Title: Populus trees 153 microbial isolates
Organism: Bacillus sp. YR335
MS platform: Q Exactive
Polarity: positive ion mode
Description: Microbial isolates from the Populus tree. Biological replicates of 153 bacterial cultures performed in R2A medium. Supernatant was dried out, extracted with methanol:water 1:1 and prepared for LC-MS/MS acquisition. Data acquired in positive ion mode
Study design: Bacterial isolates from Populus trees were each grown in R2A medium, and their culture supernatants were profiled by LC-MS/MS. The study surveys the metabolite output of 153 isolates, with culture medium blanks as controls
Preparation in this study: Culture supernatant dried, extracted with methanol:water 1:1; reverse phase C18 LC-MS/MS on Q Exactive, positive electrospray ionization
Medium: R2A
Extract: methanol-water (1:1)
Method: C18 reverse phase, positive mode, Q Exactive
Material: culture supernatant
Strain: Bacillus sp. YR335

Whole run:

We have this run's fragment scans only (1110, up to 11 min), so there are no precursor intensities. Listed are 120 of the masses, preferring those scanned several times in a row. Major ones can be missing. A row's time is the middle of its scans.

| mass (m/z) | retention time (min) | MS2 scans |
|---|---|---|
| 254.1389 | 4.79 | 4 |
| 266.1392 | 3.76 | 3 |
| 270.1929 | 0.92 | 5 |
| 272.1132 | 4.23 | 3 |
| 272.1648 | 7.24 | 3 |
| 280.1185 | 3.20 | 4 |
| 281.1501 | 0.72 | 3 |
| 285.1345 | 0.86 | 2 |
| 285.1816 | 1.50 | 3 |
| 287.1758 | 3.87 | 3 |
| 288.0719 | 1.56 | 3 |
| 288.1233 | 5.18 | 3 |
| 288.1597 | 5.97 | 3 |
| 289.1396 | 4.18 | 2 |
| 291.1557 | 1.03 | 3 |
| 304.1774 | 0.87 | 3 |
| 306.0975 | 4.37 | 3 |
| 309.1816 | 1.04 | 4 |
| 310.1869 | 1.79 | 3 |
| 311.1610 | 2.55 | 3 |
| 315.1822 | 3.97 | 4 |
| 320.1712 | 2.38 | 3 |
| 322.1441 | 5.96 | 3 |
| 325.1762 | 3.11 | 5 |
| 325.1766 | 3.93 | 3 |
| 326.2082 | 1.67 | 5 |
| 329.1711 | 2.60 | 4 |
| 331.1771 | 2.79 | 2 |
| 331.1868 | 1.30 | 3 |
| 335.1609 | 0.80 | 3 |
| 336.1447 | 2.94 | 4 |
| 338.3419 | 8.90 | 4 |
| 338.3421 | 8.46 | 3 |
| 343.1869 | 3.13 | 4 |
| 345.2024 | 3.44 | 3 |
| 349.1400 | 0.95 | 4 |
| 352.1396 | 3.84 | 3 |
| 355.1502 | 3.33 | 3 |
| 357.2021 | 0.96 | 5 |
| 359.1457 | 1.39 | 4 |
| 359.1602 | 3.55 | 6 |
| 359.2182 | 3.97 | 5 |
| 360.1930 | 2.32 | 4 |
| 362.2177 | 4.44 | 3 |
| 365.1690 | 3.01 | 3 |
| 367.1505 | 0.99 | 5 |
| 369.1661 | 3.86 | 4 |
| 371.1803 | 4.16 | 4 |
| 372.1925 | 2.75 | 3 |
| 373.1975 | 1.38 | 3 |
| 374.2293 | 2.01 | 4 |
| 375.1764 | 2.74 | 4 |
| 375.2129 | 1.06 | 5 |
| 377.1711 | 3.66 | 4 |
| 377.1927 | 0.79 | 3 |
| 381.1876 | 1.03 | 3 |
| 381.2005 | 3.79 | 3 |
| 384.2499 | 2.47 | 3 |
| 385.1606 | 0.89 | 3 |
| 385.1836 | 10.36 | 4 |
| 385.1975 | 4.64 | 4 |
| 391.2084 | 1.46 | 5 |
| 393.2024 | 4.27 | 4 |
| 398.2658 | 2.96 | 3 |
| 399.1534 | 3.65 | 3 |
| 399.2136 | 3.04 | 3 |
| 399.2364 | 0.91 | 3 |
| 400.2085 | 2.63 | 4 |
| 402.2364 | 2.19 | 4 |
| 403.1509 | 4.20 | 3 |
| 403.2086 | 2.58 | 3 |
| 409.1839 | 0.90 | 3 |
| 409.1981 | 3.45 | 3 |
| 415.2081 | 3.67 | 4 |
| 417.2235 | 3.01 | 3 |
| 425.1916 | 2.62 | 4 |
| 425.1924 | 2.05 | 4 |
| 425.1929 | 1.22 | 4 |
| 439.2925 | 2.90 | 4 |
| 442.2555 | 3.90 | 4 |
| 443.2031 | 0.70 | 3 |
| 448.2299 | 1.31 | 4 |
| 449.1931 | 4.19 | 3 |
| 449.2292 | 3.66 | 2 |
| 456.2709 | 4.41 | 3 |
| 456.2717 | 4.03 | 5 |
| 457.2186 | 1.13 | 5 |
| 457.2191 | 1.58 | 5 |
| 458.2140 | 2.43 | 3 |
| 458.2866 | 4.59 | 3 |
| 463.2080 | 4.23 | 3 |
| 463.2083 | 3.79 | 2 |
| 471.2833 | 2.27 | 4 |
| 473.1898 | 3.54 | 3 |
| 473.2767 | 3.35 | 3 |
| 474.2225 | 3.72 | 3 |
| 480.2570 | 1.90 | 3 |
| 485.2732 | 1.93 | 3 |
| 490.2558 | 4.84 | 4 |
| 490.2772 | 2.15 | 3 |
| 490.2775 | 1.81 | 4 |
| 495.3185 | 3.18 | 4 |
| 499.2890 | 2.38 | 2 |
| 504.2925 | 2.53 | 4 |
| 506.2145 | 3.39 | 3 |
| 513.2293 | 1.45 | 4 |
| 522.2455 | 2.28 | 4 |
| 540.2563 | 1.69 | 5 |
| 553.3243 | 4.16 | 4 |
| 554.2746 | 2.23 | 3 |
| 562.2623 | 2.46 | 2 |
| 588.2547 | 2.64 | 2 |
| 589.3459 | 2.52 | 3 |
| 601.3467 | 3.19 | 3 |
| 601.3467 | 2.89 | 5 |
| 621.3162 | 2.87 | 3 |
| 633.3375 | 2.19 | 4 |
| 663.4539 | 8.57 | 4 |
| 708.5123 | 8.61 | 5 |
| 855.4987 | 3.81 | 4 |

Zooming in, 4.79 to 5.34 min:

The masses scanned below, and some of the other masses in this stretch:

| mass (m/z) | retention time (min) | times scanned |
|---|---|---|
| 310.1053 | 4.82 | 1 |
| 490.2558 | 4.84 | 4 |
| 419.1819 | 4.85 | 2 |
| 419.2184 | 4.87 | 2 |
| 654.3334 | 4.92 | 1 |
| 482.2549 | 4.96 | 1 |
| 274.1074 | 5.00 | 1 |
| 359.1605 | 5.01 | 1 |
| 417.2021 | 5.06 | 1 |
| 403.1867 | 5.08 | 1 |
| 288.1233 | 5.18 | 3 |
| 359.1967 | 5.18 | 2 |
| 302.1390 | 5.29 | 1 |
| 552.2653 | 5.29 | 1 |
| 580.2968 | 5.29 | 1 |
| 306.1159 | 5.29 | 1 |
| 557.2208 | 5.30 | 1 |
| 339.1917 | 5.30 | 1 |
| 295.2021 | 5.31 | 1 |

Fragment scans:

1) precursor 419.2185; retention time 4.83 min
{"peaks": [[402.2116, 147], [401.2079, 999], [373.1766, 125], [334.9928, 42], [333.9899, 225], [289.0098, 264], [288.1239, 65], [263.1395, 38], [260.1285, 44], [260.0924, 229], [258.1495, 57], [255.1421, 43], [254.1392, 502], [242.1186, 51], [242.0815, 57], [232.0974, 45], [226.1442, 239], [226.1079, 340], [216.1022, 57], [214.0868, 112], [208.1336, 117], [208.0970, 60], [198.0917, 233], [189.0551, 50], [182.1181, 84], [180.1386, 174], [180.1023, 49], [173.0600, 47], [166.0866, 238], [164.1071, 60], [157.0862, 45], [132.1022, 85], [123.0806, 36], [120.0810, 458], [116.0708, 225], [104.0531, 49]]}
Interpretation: C22H31N2O6+; most likely C22H30N2O6 as [M+H]+. No structure assigned. Estimated probability 0.94.
Annotated peaks:
- 116.0708: C5H10NO2+
- 132.1022: C6H14NO2+
- 157.0862: C8H13O3+
- 164.1071: C10H14NO+
- 166.0866: C9H12NO2+
- 173.0600: C11H9O2+
- 180.1023: C10H14NO2+
- 180.1386: C11H18NO+
- 182.1181: C10H16NO2+
- 189.0551: C11H9O3+
- 198.0917: C13H12NO+
- 208.0970: C11H14NO3+
- 208.1336: C12H18NO2+
- 214.0868: C13H12NO2+
- 216.1022: C13H14NO2+
- 226.1079: C11H16NO4+
- 226.1442: C12H20NO3+
- 232.0974: C13H14NO3+
- 242.0815: C14H12NO3+
- 242.1186: C15H16NO2+
- 254.1392: C13H20NO4+
- 258.1495: C16H20NO2+
- 260.0924: C14H14NO4+
- 260.1285: C15H18NO3+
- 288.1239: C16H18NO4+
- 373.1766: C20H25N2O5+ (loss of C2H6O)
- 401.2079: C22H29N2O5+ (loss of H2O)

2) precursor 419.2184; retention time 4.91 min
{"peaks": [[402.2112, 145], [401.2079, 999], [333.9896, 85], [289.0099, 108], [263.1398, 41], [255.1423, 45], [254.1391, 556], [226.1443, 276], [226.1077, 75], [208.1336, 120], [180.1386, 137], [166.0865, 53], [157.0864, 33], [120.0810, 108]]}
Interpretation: C22H31N2O6+; most likely C22H30N2O6 as [M+H]+. No structure assigned. Estimated probability 0.97.
Annotated peaks:
- 166.0865: C9H12NO2+
- 180.1386: C11H18NO+
- 208.1336: C12H18NO2+
- 226.1077: C11H16NO4+
- 226.1443: C12H20NO3+
- 254.1391: C13H20NO4+
- 263.1398: C14H19N2O3+
- 401.2079: C22H29N2O5+ (loss of H2O)

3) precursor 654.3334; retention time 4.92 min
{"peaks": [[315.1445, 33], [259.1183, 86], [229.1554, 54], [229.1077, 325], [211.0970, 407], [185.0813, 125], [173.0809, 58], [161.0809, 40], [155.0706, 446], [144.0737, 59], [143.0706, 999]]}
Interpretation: Low-mass fragments fit 155.0706 C8H11O3+, 143.0706 C7H11O3+.

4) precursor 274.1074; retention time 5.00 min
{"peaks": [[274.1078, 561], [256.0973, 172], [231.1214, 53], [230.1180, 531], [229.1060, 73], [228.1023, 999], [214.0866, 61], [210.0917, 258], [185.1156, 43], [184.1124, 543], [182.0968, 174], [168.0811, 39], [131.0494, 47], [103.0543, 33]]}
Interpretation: C15H16NO4+; most likely C15H15NO4 as [M+H]+. No structure assigned. Estimated probability 0.98.
Chance of each structure for C15H15NO4 [M+H]+:
- 9% Cc1ccc(C(=O)O)n1C(Cc1ccccc1)C(=O)O (in silico)
- 3% 3,4-dimethyl-4-phenyl-1H-pyridine-2,6-dicarboxylic acid, CC1=C(C(=O)O)NC(C(=O)O)=CC1(C)c1ccccc1
- 3% CC1=C(C(=O)O)C(c2ccccc2)C(C)C(C(=O)O)=N1
- 85% other
Annotated peaks:
- 131.0494: C9H7O+
- 182.0968: C13H12N+ (loss of C2H4O4)
- 184.1124: C13H14N+ (loss of C2H2O4)
- 210.0917: C14H12NO+ (loss of CH2O2 + H2O)
- 214.0866: C13H12NO2+ (loss of C2H4O2)
- 228.1023: C14H14NO2+ (loss of CH2O2)
- 230.1180: C14H16NO2+ (loss of CO2)
- 256.0973: C15H14NO3+ (loss of H2O)
- 274.1078: C15H16NO4+ precursor

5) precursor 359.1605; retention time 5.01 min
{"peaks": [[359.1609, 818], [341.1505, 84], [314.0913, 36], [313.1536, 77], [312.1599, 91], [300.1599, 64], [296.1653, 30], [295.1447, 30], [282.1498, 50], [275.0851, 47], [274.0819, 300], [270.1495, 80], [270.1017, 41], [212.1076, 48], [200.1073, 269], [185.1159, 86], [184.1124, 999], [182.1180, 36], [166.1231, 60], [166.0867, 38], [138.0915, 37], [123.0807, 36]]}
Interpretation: Ion formula C19H23N2O5+; adduct and structure open. Estimated probability 0.98.
Annotated peaks:
- 166.1231: C10H16NO+
- 184.1124: C13H14N+
- 200.1073: C13H14NO+
- 212.1076: C14H14NO+
- 270.1495: C17H20NO2+ (loss of C2H3NO3)
- 282.1498: C18H20NO2+ (loss of CH3NO3)
- 300.1599: C18H22NO3+ (loss of CHNO2)
- 341.1505: C19H21N2O4+ (loss of H2O)
- 359.1609: C19H23N2O5+ precursor

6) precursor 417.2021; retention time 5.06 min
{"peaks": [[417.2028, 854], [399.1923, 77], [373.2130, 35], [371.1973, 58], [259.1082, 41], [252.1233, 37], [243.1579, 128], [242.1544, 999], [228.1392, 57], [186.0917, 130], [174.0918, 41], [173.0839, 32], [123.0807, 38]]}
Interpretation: Ion formula probably C22H29N2O6+. Estimated probability 0.90.
Annotated peaks:
- 174.0918: C11H12NO+
- 186.0917: C12H12NO+
- 228.1392: C15H18NO+
- 242.1544: C16H20NO+
- 259.1082: C14H15N2O3+
- 371.1973: C21H27N2O4+ (loss of CH2O2)
- 399.1923: C22H27N2O5+ (loss of H2O)
- 417.2028: C22H29N2O6+ precursor

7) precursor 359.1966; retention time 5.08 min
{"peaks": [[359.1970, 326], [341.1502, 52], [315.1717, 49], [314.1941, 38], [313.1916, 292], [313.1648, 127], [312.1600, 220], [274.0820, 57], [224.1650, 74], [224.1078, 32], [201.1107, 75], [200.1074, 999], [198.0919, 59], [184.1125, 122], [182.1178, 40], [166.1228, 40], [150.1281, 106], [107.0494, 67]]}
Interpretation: Ion formula C20H27N2O4+; adduct and structure open. Estimated probability 1.00. Class: Carboxylic acids and derivatives.
Annotated peaks:
- 107.0494: C7H7O+
- 150.1281: C10H16N+
- 166.1228: C10H16NO+
- 182.1178: C10H16NO2+
- 184.1125: C13H14N+
- 198.0919: C13H12NO+
- 200.1074: C13H14NO+
- 224.1650: C13H22NO2+
- 312.1600: C19H22NO3+ (loss of CH5NO)
- 313.1916: C19H25N2O2+ (loss of CH2O2)
- 315.1717: C18H23N2O3+ (loss of C2H4O)
- 359.1970: C20H27N2O4+ precursor

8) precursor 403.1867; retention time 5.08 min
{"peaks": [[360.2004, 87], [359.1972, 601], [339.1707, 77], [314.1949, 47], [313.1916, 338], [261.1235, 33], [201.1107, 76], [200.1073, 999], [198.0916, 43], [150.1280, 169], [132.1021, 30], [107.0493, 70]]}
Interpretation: Ion formula probably C21H27N2O6+. Another ion of the same compound would help confirm this. Estimated probability 0.54.
Annotated peaks:
- 107.0493: C7H7O+
- 150.1280: C10H16N+
- 198.0916: C13H12NO+
- 200.1073: C13H14NO+
- 313.1916: C19H25N2O2+ (loss of C2H2O4)
- 339.1707: C20H23N2O3+ (loss of CH2O2 + H2O)
- 359.1972: C20H27N2O4+ (loss of CO2)

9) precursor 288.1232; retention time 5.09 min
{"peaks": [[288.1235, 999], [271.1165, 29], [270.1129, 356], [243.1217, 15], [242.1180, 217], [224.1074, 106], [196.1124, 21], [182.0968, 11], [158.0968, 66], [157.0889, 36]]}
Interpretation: C16H18NO4+; most likely C16H17NO4 as [M+H]+. No structure assigned. Estimated probability 0.97.
Chance of each structure for C16H17NO4 [M+H]+:
- 11% CN(c1ccc2ccccc2c1)C(CCC(=O)O)C(=O)O (in silico)
- 5% O=C(O)CCC1(C(=O)O)CCn2c(cc3ccccc32)C1
- 84% other
Annotated peaks:
- 157.0889: C11H11N+•
- 158.0968: C11H12N+
- 196.1124: C14H14N+ (loss of C2H4O4)
- 224.1074: C15H14NO+ (loss of CH2O2 + H2O)
- 242.1180: C15H16NO2+ (loss of CH2O2)
- 270.1129: C16H16NO3+ (loss of H2O)
- 288.1235: C16H18NO4+ precursor

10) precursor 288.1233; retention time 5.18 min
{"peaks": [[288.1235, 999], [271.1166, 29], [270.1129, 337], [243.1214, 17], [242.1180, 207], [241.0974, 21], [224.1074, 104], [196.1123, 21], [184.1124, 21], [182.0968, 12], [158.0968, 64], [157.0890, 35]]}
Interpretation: C16H18NO4+; most likely C16H17NO4 as [M+H]+. No structure assigned. Estimated probability 0.97. Class: Carboxylic acids and derivatives.
Chance of each structure for C16H17NO4 [M+H]+:
- 11% CN(c1ccc2ccccc2c1)C(CCC(=O)O)C(=O)O (in silico)
- 5% O=C(O)CCC1(C(=O)O)CCn2c(cc3ccccc32)C1
- 84% other
Annotated peaks:
- 157.0890: C11H11N+•
- 158.0968: C11H12N+
- 184.1124: C13H14N+
- 196.1123: C14H14N+ (loss of C2H4O4)
- 224.1074: C15H14NO+ (loss of CH2O2 + H2O)
- 242.1180: C15H16NO2+ (loss of CH2O2)
- 270.1129: C16H16NO3+ (loss of H2O)
- 288.1235: C16H18NO4+ precursor

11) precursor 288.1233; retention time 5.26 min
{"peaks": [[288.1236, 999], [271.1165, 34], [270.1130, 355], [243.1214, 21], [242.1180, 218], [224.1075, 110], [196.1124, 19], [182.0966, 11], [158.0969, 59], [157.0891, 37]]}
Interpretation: C16H18NO4+; most likely C16H17NO4 as [M+H]+. No structure assigned. Estimated probability 0.97.
Chance of each structure for C16H17NO4 [M+H]+:
- 11% CN(c1ccc2ccccc2c1)C(CCC(=O)O)C(=O)O (in silico)
- 5% O=C(O)CCC1(C(=O)O)CCn2c(cc3ccccc32)C1
- 84% other
Annotated peaks:
- 157.0891: C11H11N+•
- 158.0969: C11H12N+
- 196.1124: C14H14N+ (loss of C2H4O4)
- 224.1075: C15H14NO+ (loss of CH2O2 + H2O)
- 242.1180: C15H16NO2+ (loss of CH2O2)
- 270.1130: C16H16NO3+ (loss of H2O)
- 288.1236: C16H18NO4+ precursor

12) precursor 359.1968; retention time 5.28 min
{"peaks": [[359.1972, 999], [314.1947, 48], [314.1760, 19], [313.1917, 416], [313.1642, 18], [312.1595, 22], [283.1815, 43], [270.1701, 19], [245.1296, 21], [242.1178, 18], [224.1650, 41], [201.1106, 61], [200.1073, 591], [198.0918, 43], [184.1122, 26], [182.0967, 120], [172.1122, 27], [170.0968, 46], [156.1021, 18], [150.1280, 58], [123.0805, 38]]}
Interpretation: C20H27N2O4+; most likely C20H26N2O4 as [M+H]+. No structure assigned. Estimated probability 0.94.
Annotated peaks:
- 123.0805: C8H11O+
- 150.1280: C10H16N+
- 170.0968: C12H12N+
- 172.1122: C12H14N+
- 182.0967: C13H12N+
- 184.1122: C13H14N+
- 198.0918: C13H12NO+
- 200.1073: C13H14NO+
- 224.1650: C13H22NO2+
- 283.1815: C18H23N2O+ (loss of C2H4O3)
- 313.1917: C19H25N2O2+ (loss of CH2O2)
- 359.1972: C20H27N2O4+ precursor

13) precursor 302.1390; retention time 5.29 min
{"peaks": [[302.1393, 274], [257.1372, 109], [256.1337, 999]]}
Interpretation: C17H20NO4+; most likely C17H19NO4 as [M+H]+. No structure assigned. Estimated probability 0.97.
Chance of each structure for C17H19NO4 [M+H]+:
- 6% O=C(O)C(Cc1ccccc1)N1C(=O)C2CCCCC2C1=O
- 5% CC1=C(CC(=O)O)C(c2ccccc2)C(CC(=O)O)=C(C)N1
- 89% other
Annotated peaks:
- 256.1337: C16H18NO2+ (loss of CH2O2)
- 302.1393: C17H20NO4+ precursor

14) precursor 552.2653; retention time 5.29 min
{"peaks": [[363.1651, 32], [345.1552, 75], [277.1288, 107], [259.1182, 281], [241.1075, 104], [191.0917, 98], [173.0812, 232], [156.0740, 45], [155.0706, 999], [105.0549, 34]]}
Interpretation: Likely CC(O)CC(=O)OC(C)CC(=O)OC(C)CC(=O)OC(C)CC(=O)OC(C)CC(=O)OC(C)CC(=O)O (C24H38O13, [M+NH4]+). Estimated probability 0.75.
Chance of each structure for C24H38O13 [M+NH4]+:
- 75% CC(O)CC(=O)OC(C)CC(=O)OC(C)CC(=O)OC(C)CC(=O)OC(C)CC(=O)OC(C)CC(=O)O
- 25% other
Annotated peaks:
- 155.0706: C8H11O3+
- 173.0812: C8H13O4+
- 191.0917: C8H15O5+
- 241.1075: C12H17O5+
- 259.1182: C12H19O6+
- 277.1288: C12H21O7+
- 345.1552: C16H25O8+

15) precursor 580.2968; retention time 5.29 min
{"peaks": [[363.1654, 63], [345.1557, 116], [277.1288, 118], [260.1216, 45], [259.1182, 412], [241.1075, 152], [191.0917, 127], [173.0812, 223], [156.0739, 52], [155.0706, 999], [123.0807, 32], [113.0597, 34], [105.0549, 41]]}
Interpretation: C26H46NO13+; most likely C26H42O13 as [M+NH4]+. No structure assigned. Estimated probability 0.96.
Chance of each structure for C26H42O13 [M+NH4]+:
- 13% CCOC(=O)CC(C)OC(=O)CC(C)OC(=O)CC(C)OC(=O)CC(C)OC(=O)CC(C)OC(=O)CC(C)O (in silico)
- 87% other
Annotated peaks:
- 105.0549: C4H9O3+
- 155.0706: C8H11O3+
- 173.0812: C8H13O4+
- 191.0917: C8H15O5+
- 241.1075: C12H17O5+
- 259.1182: C12H19O6+
- 277.1288: C12H21O7+
- 345.1557: C16H25O8+
- 363.1654: C16H27O9+

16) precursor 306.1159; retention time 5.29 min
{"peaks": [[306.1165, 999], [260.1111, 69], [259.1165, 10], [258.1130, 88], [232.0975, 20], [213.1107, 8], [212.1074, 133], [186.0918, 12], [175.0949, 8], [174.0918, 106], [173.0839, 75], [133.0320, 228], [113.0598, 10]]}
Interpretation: C16H20NO3S+; most likely C16H19NO3S as [M+H]+. No structure assigned. Estimated probability 0.84.
Annotated peaks:
- 113.0598: C6H9O2+
- 133.0320: C5H9O2S+
- 173.0839: C11H11NO+•
- 174.0918: C11H12NO+
- 186.0918: C12H12NO+
- 212.1074: C14H14NO+ (loss of C2H6O2S)
- 232.0975: C13H14NO3+ (loss of C3H6S)
- 258.1130: C15H16NO3+ (loss of CH4S)
- 260.1111: C15H18NOS+ (loss of CH2O2)
- 306.1165: C16H20NO3S+ precursor

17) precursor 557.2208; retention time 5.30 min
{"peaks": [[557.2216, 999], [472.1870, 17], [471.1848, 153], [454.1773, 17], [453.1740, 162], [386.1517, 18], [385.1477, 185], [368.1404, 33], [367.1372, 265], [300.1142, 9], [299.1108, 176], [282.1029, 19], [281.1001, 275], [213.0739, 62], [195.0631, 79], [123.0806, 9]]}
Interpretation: Elutes with scan 14, and the two masses fit one molecule, C24H38O13, as [M+NH4]+ there and [M+Na]+ here. Likely CC(O)CC(=O)OC(C)CC(=O)OC(C)CC(=O)OC(C)CC(=O)OC(C)CC(=O)OC(C)CC(=O)O (C24H38O13, [M+Na]+). Estimated probability 0.79. Class: Carboxylic acids and derivatives.
Chance of each structure for C24H38O13 [M+Na]+:
- 79% CC(O)CC(=O)OC(C)CC(=O)OC(C)CC(=O)OC(C)CC(=O)OC(C)CC(=O)OC(C)CC(=O)O
- 21% other
Annotated peaks:
- 195.0631: C8H12NaO4+
- 213.0739: C8H14NaO5+
- 281.1001: C12H18NaO6+
- 299.1108: C12H20NaO7+
- 367.1372: C16H24NaO8+
- 385.1477: C16H26NaO9+
- 453.1740: C20H30NaO10+
- 557.2216: C24H38NaO13+ precursor

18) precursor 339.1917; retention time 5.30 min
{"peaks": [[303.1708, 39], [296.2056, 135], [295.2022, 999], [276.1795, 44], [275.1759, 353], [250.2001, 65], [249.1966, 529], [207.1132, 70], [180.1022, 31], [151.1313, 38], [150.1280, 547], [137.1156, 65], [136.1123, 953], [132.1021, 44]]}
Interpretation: Neutral losses: CO2 to 295.2022, CH2O2 + H2O to 275.1759, C8H13NO5 to 136.1123. Tentative formulas, best first: C17H27N2O5+, score 0.82. Assuming C17H27N2O5+: peaks explained: 295.2022 C16H27N2O3+, 275.1759 C16H23N2O2+, 249.1966 C15H25N2O+, 207.1132 C11H15N2O2+, 150.1280 C10H16N+, 136.1123 C9H14N+, 132.1021 C6H14NO2+.

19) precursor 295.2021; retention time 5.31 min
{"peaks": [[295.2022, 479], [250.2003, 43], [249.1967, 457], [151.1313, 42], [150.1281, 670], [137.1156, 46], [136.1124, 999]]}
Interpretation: Ion formula C16H27N2O3+; adduct and structure open. Estimated probability 1.00.
Annotated peaks:
- 136.1124: C9H14N+
- 150.1281: C10H16N+
- 249.1967: C15H25N2O+ (loss of CH2O2)
- 295.2022: C16H27N2O3+ precursor

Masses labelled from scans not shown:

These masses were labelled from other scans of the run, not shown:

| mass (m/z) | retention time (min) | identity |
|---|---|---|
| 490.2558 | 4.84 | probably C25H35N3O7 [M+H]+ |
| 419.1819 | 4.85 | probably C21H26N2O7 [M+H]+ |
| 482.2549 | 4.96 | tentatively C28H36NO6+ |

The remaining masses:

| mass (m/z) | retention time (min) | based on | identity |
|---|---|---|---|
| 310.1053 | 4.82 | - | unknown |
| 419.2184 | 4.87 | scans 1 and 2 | probably C22H30N2O6 [M+H]+ |
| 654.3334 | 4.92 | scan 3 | unknown |
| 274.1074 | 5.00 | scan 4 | probably C15H15NO4 [M+H]+ |
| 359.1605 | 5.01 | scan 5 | C19H23N2O5+ |
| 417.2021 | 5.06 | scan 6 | tentatively C22H29N2O6+ |
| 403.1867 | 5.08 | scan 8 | tentatively C21H27N2O6+ |
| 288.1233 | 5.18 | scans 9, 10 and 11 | probably C16H17NO4 [M+H]+ |
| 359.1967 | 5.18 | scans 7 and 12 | probably C20H26N2O4 [M+H]+ |
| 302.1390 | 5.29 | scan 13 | probably C17H19NO4 [M+H]+ |
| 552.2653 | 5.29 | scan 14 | likely CC(O)CC(=O)OC(C)CC(=O)OC(C)CC(=O)OC(C)CC(=O)OC(C)CC(=O)OC(C)CC(=O)O, C24H38O13 [M+NH4]+, usually a lab contaminant |
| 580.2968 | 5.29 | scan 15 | probably C26H42O13 [M+NH4]+ |
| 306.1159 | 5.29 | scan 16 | probably C16H19NO3S [M+H]+ |
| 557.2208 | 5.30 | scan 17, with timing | probably [M+Na]+ of the molecule that gives 552.2653 (C24H38O13), usually a lab contaminant |
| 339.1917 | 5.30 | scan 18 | unknown |
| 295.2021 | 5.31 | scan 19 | C16H27N2O3+ |

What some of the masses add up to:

- At 5.29 min, 2 masses probably come from one molecule, likely CC(O)CC(=O)OC(C)CC(=O)OC(C)CC(=O)OC(C)CC(=O)OC(C)CC(=O)OC(C)CC(=O)O (C24H38O13), usually a lab contaminant: 552.2653 [M+NH4]+ and 557.2208 [M+Na]+.